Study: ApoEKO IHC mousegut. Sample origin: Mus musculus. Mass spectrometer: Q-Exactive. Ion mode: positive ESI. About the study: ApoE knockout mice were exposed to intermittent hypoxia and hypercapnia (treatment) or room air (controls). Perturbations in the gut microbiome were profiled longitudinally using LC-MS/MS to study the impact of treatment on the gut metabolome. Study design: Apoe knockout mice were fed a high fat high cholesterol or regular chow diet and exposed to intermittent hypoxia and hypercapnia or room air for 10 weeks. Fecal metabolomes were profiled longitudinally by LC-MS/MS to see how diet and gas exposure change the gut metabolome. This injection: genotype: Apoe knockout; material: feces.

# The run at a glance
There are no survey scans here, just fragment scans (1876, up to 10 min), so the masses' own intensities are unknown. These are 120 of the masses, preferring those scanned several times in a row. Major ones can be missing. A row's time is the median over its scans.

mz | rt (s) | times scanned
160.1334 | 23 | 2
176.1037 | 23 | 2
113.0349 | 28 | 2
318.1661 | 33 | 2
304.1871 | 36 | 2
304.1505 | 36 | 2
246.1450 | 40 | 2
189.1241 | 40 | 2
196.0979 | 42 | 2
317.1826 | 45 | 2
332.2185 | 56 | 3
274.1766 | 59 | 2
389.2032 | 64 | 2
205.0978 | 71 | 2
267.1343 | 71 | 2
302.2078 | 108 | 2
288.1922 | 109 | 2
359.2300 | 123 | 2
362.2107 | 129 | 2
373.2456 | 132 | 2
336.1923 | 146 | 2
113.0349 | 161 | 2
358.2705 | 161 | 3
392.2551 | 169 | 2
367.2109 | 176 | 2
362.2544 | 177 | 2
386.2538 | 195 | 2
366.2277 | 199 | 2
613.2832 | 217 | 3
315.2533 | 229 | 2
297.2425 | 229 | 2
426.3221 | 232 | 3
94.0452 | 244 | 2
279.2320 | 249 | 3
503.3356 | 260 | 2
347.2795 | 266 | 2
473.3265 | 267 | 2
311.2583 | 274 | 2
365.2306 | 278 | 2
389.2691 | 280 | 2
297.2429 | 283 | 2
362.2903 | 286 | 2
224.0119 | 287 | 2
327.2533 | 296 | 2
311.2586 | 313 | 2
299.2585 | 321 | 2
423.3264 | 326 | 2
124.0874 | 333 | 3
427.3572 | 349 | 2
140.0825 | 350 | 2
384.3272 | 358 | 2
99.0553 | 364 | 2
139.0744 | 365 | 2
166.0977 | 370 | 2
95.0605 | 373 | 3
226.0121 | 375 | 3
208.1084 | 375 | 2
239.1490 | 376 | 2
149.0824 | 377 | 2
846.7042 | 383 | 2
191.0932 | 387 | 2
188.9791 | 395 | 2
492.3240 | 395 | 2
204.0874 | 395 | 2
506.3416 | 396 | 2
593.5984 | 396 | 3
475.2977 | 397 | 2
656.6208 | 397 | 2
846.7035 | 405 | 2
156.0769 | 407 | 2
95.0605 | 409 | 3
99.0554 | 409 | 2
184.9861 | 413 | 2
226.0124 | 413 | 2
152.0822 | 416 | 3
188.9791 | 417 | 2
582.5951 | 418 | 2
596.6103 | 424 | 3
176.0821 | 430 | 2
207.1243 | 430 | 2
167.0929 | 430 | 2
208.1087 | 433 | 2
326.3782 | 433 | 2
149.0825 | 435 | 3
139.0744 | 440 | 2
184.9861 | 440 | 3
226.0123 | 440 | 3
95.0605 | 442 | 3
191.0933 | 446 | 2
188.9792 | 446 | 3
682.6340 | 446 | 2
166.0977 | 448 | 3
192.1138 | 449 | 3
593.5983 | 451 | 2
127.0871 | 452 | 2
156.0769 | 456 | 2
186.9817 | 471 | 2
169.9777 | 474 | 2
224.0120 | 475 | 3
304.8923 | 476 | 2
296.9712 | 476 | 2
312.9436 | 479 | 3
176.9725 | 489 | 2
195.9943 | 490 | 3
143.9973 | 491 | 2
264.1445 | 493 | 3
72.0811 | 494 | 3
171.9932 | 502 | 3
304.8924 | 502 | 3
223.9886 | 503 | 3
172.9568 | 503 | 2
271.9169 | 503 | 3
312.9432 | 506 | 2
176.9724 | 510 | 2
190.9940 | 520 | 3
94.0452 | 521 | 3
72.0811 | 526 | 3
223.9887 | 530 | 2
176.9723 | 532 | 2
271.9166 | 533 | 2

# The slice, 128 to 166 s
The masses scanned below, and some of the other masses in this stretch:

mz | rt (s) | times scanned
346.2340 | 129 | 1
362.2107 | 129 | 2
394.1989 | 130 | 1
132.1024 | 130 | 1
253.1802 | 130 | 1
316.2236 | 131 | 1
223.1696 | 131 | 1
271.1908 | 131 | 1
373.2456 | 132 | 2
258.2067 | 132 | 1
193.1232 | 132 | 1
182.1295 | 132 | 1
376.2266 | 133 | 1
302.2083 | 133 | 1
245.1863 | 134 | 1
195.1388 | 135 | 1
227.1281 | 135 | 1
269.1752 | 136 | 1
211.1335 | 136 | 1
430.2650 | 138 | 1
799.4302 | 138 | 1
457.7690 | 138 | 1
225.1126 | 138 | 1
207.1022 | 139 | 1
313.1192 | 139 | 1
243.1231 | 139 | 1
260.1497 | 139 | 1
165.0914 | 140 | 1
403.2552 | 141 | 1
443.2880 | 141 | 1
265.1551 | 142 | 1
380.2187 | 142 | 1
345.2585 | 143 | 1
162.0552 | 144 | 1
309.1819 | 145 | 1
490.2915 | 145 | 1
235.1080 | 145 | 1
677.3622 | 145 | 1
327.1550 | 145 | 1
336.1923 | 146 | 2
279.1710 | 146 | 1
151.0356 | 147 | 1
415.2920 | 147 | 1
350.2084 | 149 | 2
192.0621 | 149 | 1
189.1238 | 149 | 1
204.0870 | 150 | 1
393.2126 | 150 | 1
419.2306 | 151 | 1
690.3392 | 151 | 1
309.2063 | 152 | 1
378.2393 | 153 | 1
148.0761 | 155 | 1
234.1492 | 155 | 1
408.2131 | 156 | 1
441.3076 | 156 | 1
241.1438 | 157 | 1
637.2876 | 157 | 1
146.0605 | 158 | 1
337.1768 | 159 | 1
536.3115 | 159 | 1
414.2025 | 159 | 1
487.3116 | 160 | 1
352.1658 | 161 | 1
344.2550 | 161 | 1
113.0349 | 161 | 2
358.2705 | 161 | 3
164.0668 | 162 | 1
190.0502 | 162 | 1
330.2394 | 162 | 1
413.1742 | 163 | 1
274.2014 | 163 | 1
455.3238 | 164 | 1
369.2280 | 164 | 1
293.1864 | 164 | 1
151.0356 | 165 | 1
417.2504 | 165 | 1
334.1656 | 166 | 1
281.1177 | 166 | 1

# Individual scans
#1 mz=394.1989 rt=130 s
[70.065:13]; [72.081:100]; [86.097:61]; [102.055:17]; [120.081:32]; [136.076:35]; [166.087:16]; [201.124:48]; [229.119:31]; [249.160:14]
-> Level 3: C19H27N3O6 | [M+H]+ | Glu-Val-Phe or isomer | N(C(=O)C(NC(=O)C(N)CCC(=O)O)C(C)C)C(Cc1ccccc1)C(=O)O. (Organic Polymers / Polypeptides).
Annotated peaks: 70.065 = C4H8N+ | 72.081 = C4H10N+ | 86.097 = C5H12N+ | 102.055 = C4H8NO2+ | 120.081 = C8H10N+ | 136.076 = C8H10NO+ | 166.087 = C9H12NO2+ | 201.124 = C9H17N2O3+ (loss of C10H11NO3) | 229.119 = C10H17N2O4+ (loss of C9H11NO2)

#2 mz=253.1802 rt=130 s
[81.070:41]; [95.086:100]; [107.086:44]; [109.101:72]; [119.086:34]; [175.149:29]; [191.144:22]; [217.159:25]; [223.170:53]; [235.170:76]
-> C15H25O3+; most likely C15H24O3 as [M+H]+. No structure assigned. Confidence 0.88.
Annotated peaks: 81.070 = C6H9+ (loss of C9H16O3) | 95.086 = C7H11+ (loss of C8H14O3) | 107.086 = C8H11+ (loss of C7H14O3) | 109.101 = C8H13+ (loss of C7H12O3) | 119.086 = C9H11+ (loss of C6H14O3) | 175.149 = C13H19+ (loss of C2H6O3) | 191.144 = C13H19O+ (loss of C2H6O2) | 217.159 = C15H21O+ (loss of 2 H2O) | 223.170 = C14H23O2+ (loss of CH2O) | 235.170 = C15H23O2+ (loss of H2O)

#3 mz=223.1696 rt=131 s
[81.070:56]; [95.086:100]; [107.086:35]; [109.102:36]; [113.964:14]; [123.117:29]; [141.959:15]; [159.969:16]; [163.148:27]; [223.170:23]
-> The ion is C14H23O2+. Confidence 1.00.
Annotated peaks: 81.070 = C6H9+ (loss of C8H14O2) | 95.086 = C7H11+ (loss of C7H12O2) | 107.086 = C8H11+ (loss of C6H12O2) | 109.102 = C8H13+ (loss of C6H10O2) | 123.117 = C9H15+ (loss of C5H8O2) | 163.148 = C12H19+ (loss of C2H4O2) | 223.170 = C14H23O2+ precursor

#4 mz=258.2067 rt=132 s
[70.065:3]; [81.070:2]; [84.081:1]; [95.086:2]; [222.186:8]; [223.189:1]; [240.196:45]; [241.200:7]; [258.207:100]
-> C14H28NO3+; most likely C14H27NO3 as [M+H]+. No structure assigned. Confidence 0.95.
Structure candidates for C14H27NO3 [M+H]+, most likely first: CC1NC(CCCCCCCC(=O)O)CCC1O: 21% | other: 79%
Annotated peaks: 70.065 = C4H8N+ (loss of C10H20O3) | 95.086 = C7H11+ (loss of C7H17NO3) | 222.186 = C14H24NO+ (loss of 2 H2O) | 240.196 = C14H26NO2+ (loss of H2O) | 258.207 = C14H28NO3+ precursor

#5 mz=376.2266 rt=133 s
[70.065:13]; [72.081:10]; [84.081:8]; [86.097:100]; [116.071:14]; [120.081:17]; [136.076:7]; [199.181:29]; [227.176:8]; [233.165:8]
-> [M+H]+ of C17H33N3O4S; a weak lead is Leu-Ile-Met, CCC(C)C(NC(=O)C(N)CC(C)C)C(=O)NC(CCSC)C(=O)O or something close to it. Confidence 0.52.
Annotated peaks: 70.065 = C4H8N+ | 72.081 = C4H10N+ | 84.081 = C5H10N+ | 86.097 = C5H12N+ | 116.071 = C5H10NO2+ | 120.081 = C8H10N+ | 136.076 = C8H10NO+ | 199.181 = C11H23N2O+ (loss of C6H11NO3S) | 227.176 = C12H23N2O2+ (loss of C5H11NO2S) | 233.165 = C14H21N2O+

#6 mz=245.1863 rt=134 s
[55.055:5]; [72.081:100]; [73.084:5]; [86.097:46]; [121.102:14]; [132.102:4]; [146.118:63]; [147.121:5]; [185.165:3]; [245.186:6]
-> C12H25N2O3+; most likely C12H24N2O3 as [M+H]+. No structure assigned. Confidence 0.99. Class: Carboxylic acids and derivatives.
Annotated peaks: 55.055 = C4H7+ (loss of C8H18N2O3) | 72.081 = C4H10N+ (loss of C8H15NO3) | 86.097 = C5H12N+ (loss of C7H13NO3) | 121.102 = C9H13+ | 146.118 = C7H16NO2+ (loss of C5H9NO) | 245.186 = C12H25N2O3+ precursor

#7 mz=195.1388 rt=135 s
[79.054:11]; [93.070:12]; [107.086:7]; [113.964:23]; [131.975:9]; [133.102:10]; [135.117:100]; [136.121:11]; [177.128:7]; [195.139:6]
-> The ion is C12H19O2+. Confidence 1.00.
Annotated peaks: 79.054 = C6H7+ (loss of C6H12O2) | 93.070 = C7H9+ (loss of C5H10O2) | 107.086 = C8H11+ (loss of C4H8O2) | 133.102 = C10H13+ (loss of C2H6O2) | 135.117 = C10H15+ (loss of C2H4O2) | 177.128 = C12H17O+ (loss of H2O) | 195.139 = C12H19O2+ precursor

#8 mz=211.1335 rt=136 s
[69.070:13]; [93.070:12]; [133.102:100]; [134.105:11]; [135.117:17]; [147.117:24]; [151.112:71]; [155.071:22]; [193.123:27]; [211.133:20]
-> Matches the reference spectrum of Jasmonic acid. Formula C12H18O3, ion [M+H]+, structure CCC=CCC1C(=O)CCC1CC(=O)O.
Annotated peaks: 69.070 = C5H9+ (piece *CC=CCC) | 93.070 = C7H9+ (loss of C5H10O3) | 133.102 = C10H13+ (loss of C2H6O3) | 147.117 = C11H15+ (loss of CH2O2 + H2O) | 151.112 = C10H15O+ (piece *C1CCC(=O)C1CC=CCC) | 155.071 = C8H11O3+ (piece *CC1C(=O)CCC1CC(=O)O) | 193.123 = C12H17O2+ (loss of H2O) | 211.133 = C12H19O3+ precursor

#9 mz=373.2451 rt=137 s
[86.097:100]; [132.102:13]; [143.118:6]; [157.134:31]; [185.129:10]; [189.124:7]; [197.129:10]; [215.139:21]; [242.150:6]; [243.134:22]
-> C17H33N4O5+; most likely C17H32N4O5 as [M+H]+. No structure assigned. Confidence 0.98. Class: Polypeptides.
Annotated peaks: 86.097 = C5H12N+ | 132.102 = C6H14NO2+ | 143.118 = C7H15N2O+ | 157.134 = C8H17N2O+ | 185.129 = C9H17N2O2+ (loss of C8H16N2O3) | 189.124 = C8H17N2O3+ (loss of C9H16N2O2) | 197.129 = C10H17N2O2+ (loss of C7H16N2O3) | 215.139 = C10H19N2O3+ (loss of C7H14N2O2) | 242.150 = C11H20N3O3+ (loss of C6H13NO2) | 243.134 = C11H19N2O4+ (loss of C6H14N2O)

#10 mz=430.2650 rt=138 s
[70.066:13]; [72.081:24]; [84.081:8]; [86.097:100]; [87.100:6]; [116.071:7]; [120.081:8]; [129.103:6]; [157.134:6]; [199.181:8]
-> C19H36N5O6+; most likely C19H35N5O6 as [M+H]+. No structure assigned. Confidence 0.76.
Annotated peaks: 70.066 = C4H8N+ | 72.081 = C4H10N+ | 84.081 = C5H10N+ | 86.097 = C5H12N+ | 116.071 = C5H10NO2+ | 120.081 = C8H10N+ | 129.103 = C6H13N2O+ | 157.134 = C8H17N2O+ | 199.181 = C11H23N2O+

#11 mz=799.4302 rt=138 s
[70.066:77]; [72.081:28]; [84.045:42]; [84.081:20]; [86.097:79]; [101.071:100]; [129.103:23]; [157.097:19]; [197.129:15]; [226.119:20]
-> C34H59N10O12+; most likely C34H58N10O12 as [M+H]+. No structure assigned. Confidence 0.89.
Annotated peaks: 70.066 = C4H8N+ | 72.081 = C4H10N+ | 84.045 = C4H6NO+ | 84.081 = C5H10N+ | 86.097 = C5H12N+ | 101.071 = C4H9N2O+ | 129.103 = C6H13N2O+ | 157.097 = C7H13N2O2+ | 197.129 = C10H17N2O2+ | 226.119 = C10H16N3O3+

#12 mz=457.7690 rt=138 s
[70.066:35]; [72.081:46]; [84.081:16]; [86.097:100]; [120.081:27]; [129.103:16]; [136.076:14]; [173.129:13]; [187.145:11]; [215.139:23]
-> Small ions: 173.129 C8H17N2O2+, 136.076 C8H10NO+, 129.103 C6H13N2O+, 120.081 C8H10N+, 86.097 C5H12N+, 84.081 C5H10N+, 72.081 C4H10N+, 70.066 C4H8N+. Commonly read as 120.081 (phenylalanine immonium), 86.097 (leucine or isoleucine immonium), 84.081 (lysine or pipecolate immonium), though other structures fit. No confident formula. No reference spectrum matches.

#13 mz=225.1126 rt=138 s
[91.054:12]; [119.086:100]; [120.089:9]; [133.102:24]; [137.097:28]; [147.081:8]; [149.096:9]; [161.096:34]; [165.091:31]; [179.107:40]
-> The ion is C12H17O4+. Confidence 1.00.
Annotated peaks: 91.054 = C7H7+ (loss of C5H10O4) | 119.086 = C9H11+ (loss of C3H6O4) | 133.102 = C10H13+ (loss of C2H4O4) | 137.097 = C9H13O+ (loss of C3H4O3) | 147.081 = C10H11O+ (loss of C2H6O3) | 149.096 = C10H13O+ (loss of C2H4O3) | 161.096 = C11H13O+ (loss of CH2O2 + H2O) | 165.091 = C10H13O2+ (loss of C2H4O2) | 179.107 = C11H15O2+ (loss of CH2O2)

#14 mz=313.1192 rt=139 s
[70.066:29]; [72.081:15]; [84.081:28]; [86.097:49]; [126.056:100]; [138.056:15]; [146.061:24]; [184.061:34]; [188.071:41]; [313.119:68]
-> C17H17N2O4+; most likely C17H16N2O4 as [M+H]+. No structure assigned. Confidence 0.96.
Structure candidates for C17H16N2O4 [M+H]+, most likely first: Calipyridone C, Cc1cc(O)cc(=O)n1C(Cc1c[nH]c2ccccc12)C(=O)O: 50% | 2-(2,6-dihydroxyanilino)-3-(1H-indol-3-yl)propanoic acid, O=C(O)C(Cc1c[nH]c2ccccc12)Nc1c(O)cccc1O: 3% | other: 47%
Annotated peaks: 70.066 = C4H8N+ | 72.081 = C4H10N+ | 84.081 = C5H10N+ | 126.056 = C6H8NO2+ (loss of C11H9NO2) | 138.056 = C7H8NO2+ (loss of C10H9NO2) | 146.061 = C9H8NO+ (loss of C8H9NO3) | 184.061 = C8H10NO4+ (loss of C9H7N) | 188.071 = C11H10NO2+ (loss of C6H7NO2) | 313.119 = C17H17N2O4+ precursor

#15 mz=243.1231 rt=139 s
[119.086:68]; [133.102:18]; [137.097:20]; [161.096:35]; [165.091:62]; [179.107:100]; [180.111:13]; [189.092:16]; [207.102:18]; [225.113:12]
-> The ion is C12H19O5+. Confidence 1.00.
Annotated peaks: 119.086 = C9H11+ (loss of C3H8O5) | 133.102 = C10H13+ (loss of C2H6O5) | 137.097 = C9H13O+ (loss of C3H6O4) | 161.096 = C11H13O+ | 165.091 = C10H13O2+ (loss of C2H6O3) | 179.107 = C11H15O2+ (loss of CH2O2 + H2O) | 189.092 = C12H13O2+ (loss of 3 H2O) | 207.102 = C12H15O3+ (loss of 2 H2O) | 225.113 = C12H17O4+ (loss of H2O)

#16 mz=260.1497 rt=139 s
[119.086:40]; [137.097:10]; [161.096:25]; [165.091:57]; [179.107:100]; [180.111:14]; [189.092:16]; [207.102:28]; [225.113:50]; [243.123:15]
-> The ion is C12H22NO5+. Confidence 1.00.
Annotated peaks: 119.086 = C9H11+ | 137.097 = C9H13O+ (loss of C3H9NO4) | 161.096 = C11H13O+ | 165.091 = C10H13O2+ | 179.107 = C11H15O2+ | 189.092 = C12H13O2+ | 207.102 = C12H15O3+ (loss of 2 H2O + NH3) | 225.113 = C12H17O4+ (loss of H2O + NH3) | 243.123 = C12H19O5+ (loss of NH3)

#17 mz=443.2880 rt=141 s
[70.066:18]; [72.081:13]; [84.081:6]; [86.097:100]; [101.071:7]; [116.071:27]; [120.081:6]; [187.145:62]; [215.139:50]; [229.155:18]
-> C21H39N4O6+; most likely C21H38N4O6 as [M+H]+. No structure assigned. Confidence 0.97.
Structure candidates for C21H38N4O6 [M+H]+, most likely first: CCC(C)C(NC(=O)C(N)C(C)O)C(=O)NC(C(=O)N1CCCC1C(=O)O)C(C)CC (in silico): 7% | CCC(C)C(NC(=O)C(N)C(C)O)C(=O)NC(CC(C)C)C(=O)N1CCCC1C(=O)O (in silico): 4% | other: 89%
Annotated peaks: 70.066 = C4H8N+ | 72.081 = C4H10N+ | 84.081 = C5H10N+ | 86.097 = C5H12N+ | 101.071 = C4H9N2O+ | 116.071 = C5H10NO2+ | 120.081 = C8H10N+ | 187.145 = C9H19N2O2+ | 215.139 = C10H19N2O3+ | 229.155 = C11H21N2O3+

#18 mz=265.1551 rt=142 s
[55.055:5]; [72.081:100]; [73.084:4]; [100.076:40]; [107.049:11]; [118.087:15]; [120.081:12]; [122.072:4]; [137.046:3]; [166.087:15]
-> C14H21N2O3+; most likely C14H20N2O3 as [M+H]+. No structure assigned. Confidence 0.99. Class: Carboxylic acids and derivatives.
Structure candidates for C14H20N2O3 [M+H]+, most likely first: Valylphenylalanine, CC(C)C(N)C(=O)NC(Cc1ccccc1)C(=O)O: 39% | other: 61%
Annotated peaks: 55.055 = C4H7+ | 72.081 = C4H10N+ (loss of C10H11NO3) | 100.076 = C5H10NO+ (loss of C9H11NO2) | 107.049 = C7H7O+ (loss of C7H14N2O2) | 118.087 = C5H12NO2+ (loss of C9H9NO) | 120.081 = C8H10N+ (loss of C6H11NO3) | 166.087 = C9H12NO2+ (loss of C5H9NO)

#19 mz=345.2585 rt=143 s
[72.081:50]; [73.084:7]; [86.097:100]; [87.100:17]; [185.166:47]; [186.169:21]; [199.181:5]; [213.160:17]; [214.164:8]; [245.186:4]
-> C17H34N3O4+; most likely C17H33N3O4 as [M+H]+. No structure assigned. The selected precursor is its M+1 isotope peak. Confidence 0.77.

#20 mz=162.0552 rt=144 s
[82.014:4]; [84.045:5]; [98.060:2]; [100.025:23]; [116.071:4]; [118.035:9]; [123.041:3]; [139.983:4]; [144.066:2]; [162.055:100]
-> Best ion formula, uncertain: C9H8NO2+.

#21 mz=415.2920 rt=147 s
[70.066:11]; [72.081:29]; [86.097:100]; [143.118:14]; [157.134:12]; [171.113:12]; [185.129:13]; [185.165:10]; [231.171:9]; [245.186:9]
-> C20H39N4O5+; most likely C20H38N4O5 as [M+H]+. No structure assigned. Confidence 0.94. Class: Polypeptides.
Structure candidates for C20H38N4O5 [M+H]+, most likely first: CCC(C)C(NC(=O)C(NC(=O)C(NC(=O)C(C)N)C(C)CC)C(C)C)C(=O)O (in silico): 7% | CCC(C)C(NC(=O)C(C)N)C(=O)NC(C(=O)NC(CC(C)C)C(=O)O)C(C)C (in silico): 3% | other: 90%
Annotated peaks: 70.066 = C4H8N+ | 72.081 = C4H10N+ | 86.097 = C5H12N+ | 143.118 = C7H15N2O+ | 157.134 = C8H17N2O+ | 171.113 = C8H15N2O2+ | 185.129 = C9H17N2O2+ | 185.165 = C10H21N2O+ | 231.171 = C11H23N2O3+ (loss of C9H16N2O2) | 245.186 = C12H25N2O3+ (loss of C8H14N2O2)

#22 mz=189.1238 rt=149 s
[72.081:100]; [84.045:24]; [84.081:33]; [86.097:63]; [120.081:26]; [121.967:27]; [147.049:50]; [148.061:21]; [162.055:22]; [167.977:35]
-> C8H17N2O3+; most likely C8H16N2O3 as [M+H]+. No structure assigned. Confidence 0.87. Class: Carboxylic acids and derivatives.
Structure candidates for C8H16N2O3 [M+H]+, most likely first: Gly-Ile, CCC(C)C(NC(=O)CN)C(=O)O: 7% | Ala-Val, CC(N)C(=O)NC(C(=O)O)C(C)C: 4% | other: 89%
Annotated peaks: 72.081 = C4H10N+ (loss of C4H7NO3) | 84.045 = C4H6NO+ (loss of C4H11NO2) | 84.081 = C5H10N+ (loss of C3H7NO3) | 86.097 = C5H12N+ (loss of C3H5NO3)

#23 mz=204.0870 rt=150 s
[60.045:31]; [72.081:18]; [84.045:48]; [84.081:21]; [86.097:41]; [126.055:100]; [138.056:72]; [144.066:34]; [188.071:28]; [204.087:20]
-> The ion is C8H14NO5+. Confidence 1.00.
Annotated peaks: 60.045 = C2H6NO+ (loss of C6H8O4) | 72.081 = C4H10N+ (loss of C4H4O5) | 84.045 = C4H6NO+ (loss of C4H8O4) | 84.081 = C5H10N+ (loss of C3H4O5) | 86.097 = C5H12N+ (loss of C3H2O5) | 126.055 = C6H8NO2+ (loss of C2H6O3) | 138.056 = C7H8NO2+ | 144.066 = C6H10NO3+ (loss of C2H4O2) | 204.087 = C8H14NO5+ precursor

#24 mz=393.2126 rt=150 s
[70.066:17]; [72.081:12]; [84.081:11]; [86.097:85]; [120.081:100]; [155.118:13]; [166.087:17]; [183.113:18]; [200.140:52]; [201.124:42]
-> C19H29N4O5+; most likely C19H28N4O5 as [M+H]+. No structure assigned. Confidence 0.97. Class: Polypeptides.
Annotated peaks: 70.066 = C4H8N+ | 72.081 = C4H10N+ | 84.081 = C5H10N+ | 86.097 = C5H12N+ | 120.081 = C8H10N+ | 155.118 = C8H15N2O+ | 166.087 = C9H12NO2+ | 183.113 = C9H15N2O2+ | 200.140 = C9H18N3O2+ (loss of C10H11NO3) | 201.124 = C9H17N2O3+ (loss of C10H12N2O2)

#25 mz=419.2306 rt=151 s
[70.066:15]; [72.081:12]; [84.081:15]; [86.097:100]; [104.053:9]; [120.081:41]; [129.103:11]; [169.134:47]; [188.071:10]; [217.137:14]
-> Small ions: 169.134 C9H17N2O+, 129.103 C6H13N2O+, 120.081 C8H10N+, 86.097 C5H12N+, 84.081 C5H10N+, 72.081 C4H10N+, 70.066 C4H8N+. Commonly read as 120.081 (phenylalanine immonium), 86.097 (leucine or isoleucine immonium), 84.081 (lysine or pipecolate immonium), though other structures fit. No confident formula. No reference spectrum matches.

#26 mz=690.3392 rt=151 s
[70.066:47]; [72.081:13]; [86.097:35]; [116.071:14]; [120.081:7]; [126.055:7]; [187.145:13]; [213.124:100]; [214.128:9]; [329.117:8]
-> The ion is C30H52N5O11S+. Confidence 0.91.
Annotated peaks: 70.066 = C4H8N+ | 72.081 = C4H10N+ | 86.097 = C5H12N+ | 116.071 = C5H10NO2+ | 120.081 = C8H10N+ | 126.055 = C6H8NO2+ | 187.145 = C9H19N2O2+ | 213.124 = C10H17N2O3+ | 329.117 = C14H21N2O5S+

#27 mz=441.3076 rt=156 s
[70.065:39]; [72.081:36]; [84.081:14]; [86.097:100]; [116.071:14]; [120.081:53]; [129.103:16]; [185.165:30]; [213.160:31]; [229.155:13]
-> C22H41N4O5+; most likely C22H40N4O5 as [M+H]+. No structure assigned. Confidence 0.98.
Annotated peaks: 70.065 = C4H8N+ | 72.081 = C4H10N+ | 84.081 = C5H10N+ | 86.097 = C5H12N+ | 116.071 = C5H10NO2+ | 120.081 = C8H10N+ | 129.103 = C6H13N2O+ | 185.165 = C10H21N2O+ | 213.160 = C11H21N2O2+ | 229.155 = C11H21N2O3+

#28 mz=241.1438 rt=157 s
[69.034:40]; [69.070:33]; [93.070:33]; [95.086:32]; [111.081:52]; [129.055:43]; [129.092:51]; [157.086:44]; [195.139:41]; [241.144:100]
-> C13H21O4+; most likely C13H20O4 as [M+H]+. No structure assigned. Confidence 0.90.
Annotated peaks: 69.034 = C4H5O+ (loss of C9H16O3) | 69.070 = C5H9+ (loss of C8H12O4) | 93.070 = C7H9+ (loss of C6H12O4) | 95.086 = C7H11+ (loss of C6H10O4) | 111.081 = C7H11O+ (loss of C6H10O3) | 129.055 = C6H9O3+ (loss of C7H12O) | 129.092 = C7H13O2+ (loss of C6H8O2) | 157.086 = C8H13O3+ (loss of C5H8O) | 195.139 = C12H19O2+ (loss of CH2O2) | 241.144 = C13H21O4+ precursor

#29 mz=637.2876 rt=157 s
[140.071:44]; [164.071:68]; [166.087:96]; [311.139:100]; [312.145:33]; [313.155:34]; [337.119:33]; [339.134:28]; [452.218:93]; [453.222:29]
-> C33H41N4O9+; most likely C33H40N4O9 as [M+H]+. No structure assigned. Confidence 0.91.
Structure candidates for C33H40N4O9 [M+H]+, most likely first: CC1=C(CCC(=O)O)C(=Cc2[nH]c(CC3NC(=O)C(C(O)CO)=C3C)c(C)c2CCC(=O)O)N=C1C=C1NC(=O)C(C)=C1CCO (in silico): 6% | Cc1c(C=O)[nH]c(Cc2[nH]c3c(c2C)C(=O)C(C(=O)O)C3c2[nH]c(CC3NC(=O)C(CO)C3C)c(C)c2CCC(=O)O)c1CCO (in silico): 5% | other: 89%
Annotated peaks: 140.071 = C7H10NO2+ | 164.071 = C9H10NO2+ | 166.087 = C9H12NO2+ | 311.139 = C18H19N2O3+ | 313.155 = C18H21N2O3+ | 337.119 = C19H17N2O4+ | 339.134 = C19H19N2O4+ | 452.218 = C25H30N3O5+ (loss of C8H11NO4)

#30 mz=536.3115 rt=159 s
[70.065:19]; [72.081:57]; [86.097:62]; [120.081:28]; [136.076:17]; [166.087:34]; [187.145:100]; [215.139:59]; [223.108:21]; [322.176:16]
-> Small ions: 136.076 C8H10NO+, 120.081 C8H10N+, 86.097 C5H12N+, 72.081 C4H10N+, 70.065 C4H8N+. Commonly read as 136.076 (tyrosine immonium), 120.081 (phenylalanine immonium), 70.065 (proline immonium), though other structures fit. No confident formula. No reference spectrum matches.

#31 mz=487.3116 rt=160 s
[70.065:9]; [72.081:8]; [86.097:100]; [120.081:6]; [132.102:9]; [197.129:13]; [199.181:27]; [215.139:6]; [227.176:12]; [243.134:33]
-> The ion is C23H43N4O7+. Confidence 0.97.
Annotated peaks: 70.065 = C4H8N+ | 72.081 = C4H10N+ | 86.097 = C5H12N+ | 120.081 = C8H10N+ | 132.102 = C6H14NO2+ | 197.129 = C10H17N2O2+ | 199.181 = C11H23N2O+ | 215.139 = C10H19N2O3+ | 227.176 = C12H23N2O2+ | 243.134 = C11H19N2O4+

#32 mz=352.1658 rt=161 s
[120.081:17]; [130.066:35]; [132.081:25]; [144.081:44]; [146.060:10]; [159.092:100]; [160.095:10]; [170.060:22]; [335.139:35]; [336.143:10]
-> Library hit: Trp-Phe; C20H21N3O3; [M+H]+; NC(Cc1c[nH]c2ccccc12)C(=O)NC(Cc1ccccc1)C(=O)O.
Annotated peaks: 120.081 = C8H10N+ phenylalanine immonium | 130.066 = C9H8N+ indolylmethyl (quinolinium) | 132.081 = C9H10N+ (piece *Cc1c[nH]c2ccccc12) | 144.081 = C10H10N+ | 146.060 = C9H8NO+ | 159.092 = C10H11N2+ tryptophan immonium | 170.060 = C11H8NO+ (loss of C9H14N2O2) | 335.139 = C20H19N2O3+ (loss of NH3)

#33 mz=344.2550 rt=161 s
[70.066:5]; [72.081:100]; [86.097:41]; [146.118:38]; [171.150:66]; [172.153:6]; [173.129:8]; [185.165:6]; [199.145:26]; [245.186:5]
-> C17H34N3O4+; most likely C17H33N3O4 as [M+H]+. No structure assigned. Confidence 0.99. Class: Polypeptides.
Structure candidates for C17H33N3O4 [M+H]+, most likely first: CCC(C)C(NC(=O)C(NC(=O)C(N)C(C)C)C(C)C)C(=O)OC (in silico): 10% | other: 90%
Annotated peaks: 70.066 = C4H8N+ | 72.081 = C4H10N+ | 86.097 = C5H12N+ | 146.118 = C7H16NO2+ (loss of C10H18N2O2) | 171.150 = C9H19N2O+ (loss of C8H15NO3) | 173.129 = C8H17N2O2+ (loss of C9H17NO2) | 185.165 = C10H21N2O+ (loss of C7H13NO3) | 199.145 = C10H19N2O2+ (loss of C7H15NO2) | 245.186 = C12H25N2O3+ (loss of C5H9NO)

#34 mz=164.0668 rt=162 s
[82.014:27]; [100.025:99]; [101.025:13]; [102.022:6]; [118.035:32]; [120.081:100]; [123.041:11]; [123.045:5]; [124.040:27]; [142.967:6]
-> No confident formula. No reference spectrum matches.

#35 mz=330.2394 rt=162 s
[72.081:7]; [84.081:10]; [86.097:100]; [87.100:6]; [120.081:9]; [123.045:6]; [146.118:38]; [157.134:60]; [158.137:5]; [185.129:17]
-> C16H32N3O4+; most likely C16H31N3O4 as [M+H]+. No structure assigned. Confidence 0.97.
Annotated peaks: 72.081 = C4H10N+ | 84.081 = C5H10N+ | 86.097 = C5H12N+ | 120.081 = C8H10N+ | 123.045 = C7H7O2+ | 146.118 = C7H16NO2+ (loss of C9H16N2O2) | 157.134 = C8H17N2O+ (loss of C8H15NO3) | 185.129 = C9H17N2O2+ (loss of C7H15NO2)

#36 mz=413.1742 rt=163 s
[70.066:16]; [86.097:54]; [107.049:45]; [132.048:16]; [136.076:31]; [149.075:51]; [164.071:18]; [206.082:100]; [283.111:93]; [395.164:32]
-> C19H29N2O6S+; most likely C19H28N2O6S as [M+H]+. No structure assigned. Confidence 0.98.
Structure candidates for C19H28N2O6S [M+H]+, most likely first: CC(C)(CO)C(O)C(=O)NCCC(=O)NCCSC(=O)Cc1ccc(O)cc1 (in silico): 17% | other: 83%
Annotated peaks: 70.066 = C4H8N+ | 86.097 = C5H12N+ | 107.049 = C7H7O+ | 132.048 = C5H10NOS+ | 136.076 = C8H10NO+ | 149.075 = C5H13N2OS+ | 164.071 = C9H10NO2+ | 206.082 = C11H12NO3+ | 283.111 = C13H19N2O3S+ (loss of C6H10O3) | 395.164 = C19H27N2O5S+ (loss of H2O)

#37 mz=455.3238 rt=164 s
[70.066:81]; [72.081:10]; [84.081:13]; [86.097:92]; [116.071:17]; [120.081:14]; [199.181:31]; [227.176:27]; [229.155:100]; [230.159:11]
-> The ion is C23H43N4O5+. Confidence 1.00. Class: Polypeptides.
Annotated peaks: 70.066 = C4H8N+ | 72.081 = C4H10N+ | 84.081 = C5H10N+ | 86.097 = C5H12N+ | 116.071 = C5H10NO2+ | 120.081 = C8H10N+ | 199.181 = C11H23N2O+ | 227.176 = C12H23N2O2+ | 229.155 = C11H21N2O3+

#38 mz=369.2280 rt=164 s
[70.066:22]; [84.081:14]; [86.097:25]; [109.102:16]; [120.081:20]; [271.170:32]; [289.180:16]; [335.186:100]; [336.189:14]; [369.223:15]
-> Small ions: 120.081 C8H10N+, 109.102 C8H13+, 86.097 C5H12N+, 84.081 C5H10N+, 70.066 C4H8N+. Commonly read as 120.081 (phenylalanine immonium), 86.097 (leucine or isoleucine immonium), 70.066 (proline immonium), though other structures fit. No confident formula. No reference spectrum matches.

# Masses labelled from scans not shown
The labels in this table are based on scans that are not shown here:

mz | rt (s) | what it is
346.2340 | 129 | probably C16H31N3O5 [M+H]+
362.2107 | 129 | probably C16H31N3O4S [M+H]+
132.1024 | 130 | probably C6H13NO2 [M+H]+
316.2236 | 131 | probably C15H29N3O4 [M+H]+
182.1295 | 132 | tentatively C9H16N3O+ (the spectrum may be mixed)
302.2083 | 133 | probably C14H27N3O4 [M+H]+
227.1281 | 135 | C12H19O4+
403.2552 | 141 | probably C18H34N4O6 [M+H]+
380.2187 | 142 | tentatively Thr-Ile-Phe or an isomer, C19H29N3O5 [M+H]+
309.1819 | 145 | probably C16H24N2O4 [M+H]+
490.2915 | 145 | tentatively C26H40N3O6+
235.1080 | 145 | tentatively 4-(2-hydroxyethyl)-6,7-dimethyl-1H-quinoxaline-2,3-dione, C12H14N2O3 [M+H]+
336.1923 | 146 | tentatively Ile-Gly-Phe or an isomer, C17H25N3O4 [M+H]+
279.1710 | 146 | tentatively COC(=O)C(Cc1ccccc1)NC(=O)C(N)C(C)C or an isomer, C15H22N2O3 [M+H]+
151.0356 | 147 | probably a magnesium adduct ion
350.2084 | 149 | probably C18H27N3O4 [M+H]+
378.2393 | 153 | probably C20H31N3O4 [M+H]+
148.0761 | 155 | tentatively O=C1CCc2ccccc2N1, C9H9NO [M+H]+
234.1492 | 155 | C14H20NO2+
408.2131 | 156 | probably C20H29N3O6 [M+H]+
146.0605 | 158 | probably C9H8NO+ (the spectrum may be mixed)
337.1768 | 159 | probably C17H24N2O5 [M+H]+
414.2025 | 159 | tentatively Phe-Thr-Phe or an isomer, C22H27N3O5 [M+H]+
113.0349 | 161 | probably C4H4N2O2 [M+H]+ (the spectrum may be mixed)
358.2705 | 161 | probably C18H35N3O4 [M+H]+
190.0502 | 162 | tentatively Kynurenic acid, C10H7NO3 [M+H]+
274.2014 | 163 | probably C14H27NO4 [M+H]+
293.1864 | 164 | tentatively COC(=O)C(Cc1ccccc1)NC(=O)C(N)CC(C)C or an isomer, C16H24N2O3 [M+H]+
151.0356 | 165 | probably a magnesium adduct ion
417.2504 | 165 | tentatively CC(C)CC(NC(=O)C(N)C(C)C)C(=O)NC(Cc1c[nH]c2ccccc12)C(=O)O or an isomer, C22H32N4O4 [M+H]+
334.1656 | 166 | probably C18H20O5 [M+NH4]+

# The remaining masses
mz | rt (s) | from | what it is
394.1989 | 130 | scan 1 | tentatively Glu-Val-Phe or an isomer, C19H27N3O6 [M+H]+
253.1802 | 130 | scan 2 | probably C15H24O3 [M+H]+
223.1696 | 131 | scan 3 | C14H23O2+
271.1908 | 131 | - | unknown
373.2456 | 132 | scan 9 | probably C17H32N4O5 [M+H]+
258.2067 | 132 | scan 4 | probably C14H27NO3 [M+H]+
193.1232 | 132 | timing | probably [M+H-H2O]+ of the molecule that gives 211.1335 (putatively Jasmonic acid)
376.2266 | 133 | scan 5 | tentatively Leu-Ile-Met or an isomer, C17H33N3O4S [M+H]+
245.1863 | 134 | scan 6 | probably C12H24N2O3 [M+H]+
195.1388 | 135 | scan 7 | C12H19O2+
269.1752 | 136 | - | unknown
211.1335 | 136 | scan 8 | putatively Jasmonic acid, C12H18O3 [M+H]+
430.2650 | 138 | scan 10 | probably C19H35N5O6 [M+H]+
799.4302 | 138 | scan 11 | probably C34H58N10O12 [M+H]+
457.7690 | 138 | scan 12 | unknown
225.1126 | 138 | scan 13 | C12H17O4+
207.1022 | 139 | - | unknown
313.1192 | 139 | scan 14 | probably C17H16N2O4 [M+H]+
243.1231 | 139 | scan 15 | C12H19O5+
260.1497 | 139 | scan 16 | C12H22NO5+
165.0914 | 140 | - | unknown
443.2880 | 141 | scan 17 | probably C21H38N4O6 [M+H]+
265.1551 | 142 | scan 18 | probably C14H20N2O3 [M+H]+
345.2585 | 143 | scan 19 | perhaps an isotope peak of C17H34N3O4+
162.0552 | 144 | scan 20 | tentatively C9H8NO2+
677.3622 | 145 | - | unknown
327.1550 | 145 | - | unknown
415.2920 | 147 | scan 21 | probably C20H38N4O5 [M+H]+
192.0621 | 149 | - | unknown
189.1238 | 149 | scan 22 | probably C8H16N2O3 [M+H]+
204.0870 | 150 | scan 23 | C8H14NO5+
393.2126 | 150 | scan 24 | probably C19H28N4O5 [M+H]+
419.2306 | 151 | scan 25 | unknown
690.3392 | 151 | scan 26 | C30H52N5O11S+
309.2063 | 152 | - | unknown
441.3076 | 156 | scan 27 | probably C22H40N4O5 [M+H]+
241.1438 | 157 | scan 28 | probably C13H20O4 [M+H]+
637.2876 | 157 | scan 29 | probably C33H40N4O9 [M+H]+
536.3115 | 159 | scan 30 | unknown
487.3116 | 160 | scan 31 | C23H43N4O7+
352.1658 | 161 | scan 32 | putatively Trp-Phe, C20H21N3O3 [M+H]+
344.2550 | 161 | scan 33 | probably C17H33N3O4 [M+H]+
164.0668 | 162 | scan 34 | unknown
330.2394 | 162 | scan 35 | probably C16H31N3O4 [M+H]+
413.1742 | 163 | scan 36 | probably C19H28N2O6S [M+H]+
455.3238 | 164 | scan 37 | C23H43N4O5+
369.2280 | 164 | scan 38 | unknown
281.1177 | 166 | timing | probably [M+H-2H2O]+ of the molecule that gives 334.1656 (C18H20O5)

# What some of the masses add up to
- At 136 s, 2 masses probably come from one molecule, putatively Jasmonic acid (C12H18O3): 211.1335 [M+H]+ and 193.1232 [M+H-H2O]+.
- At 166 s, 2 masses probably come from one molecule, C18H20O5: 334.1656 [M+NH4]+ and 281.1177 [M+H-2H2O]+.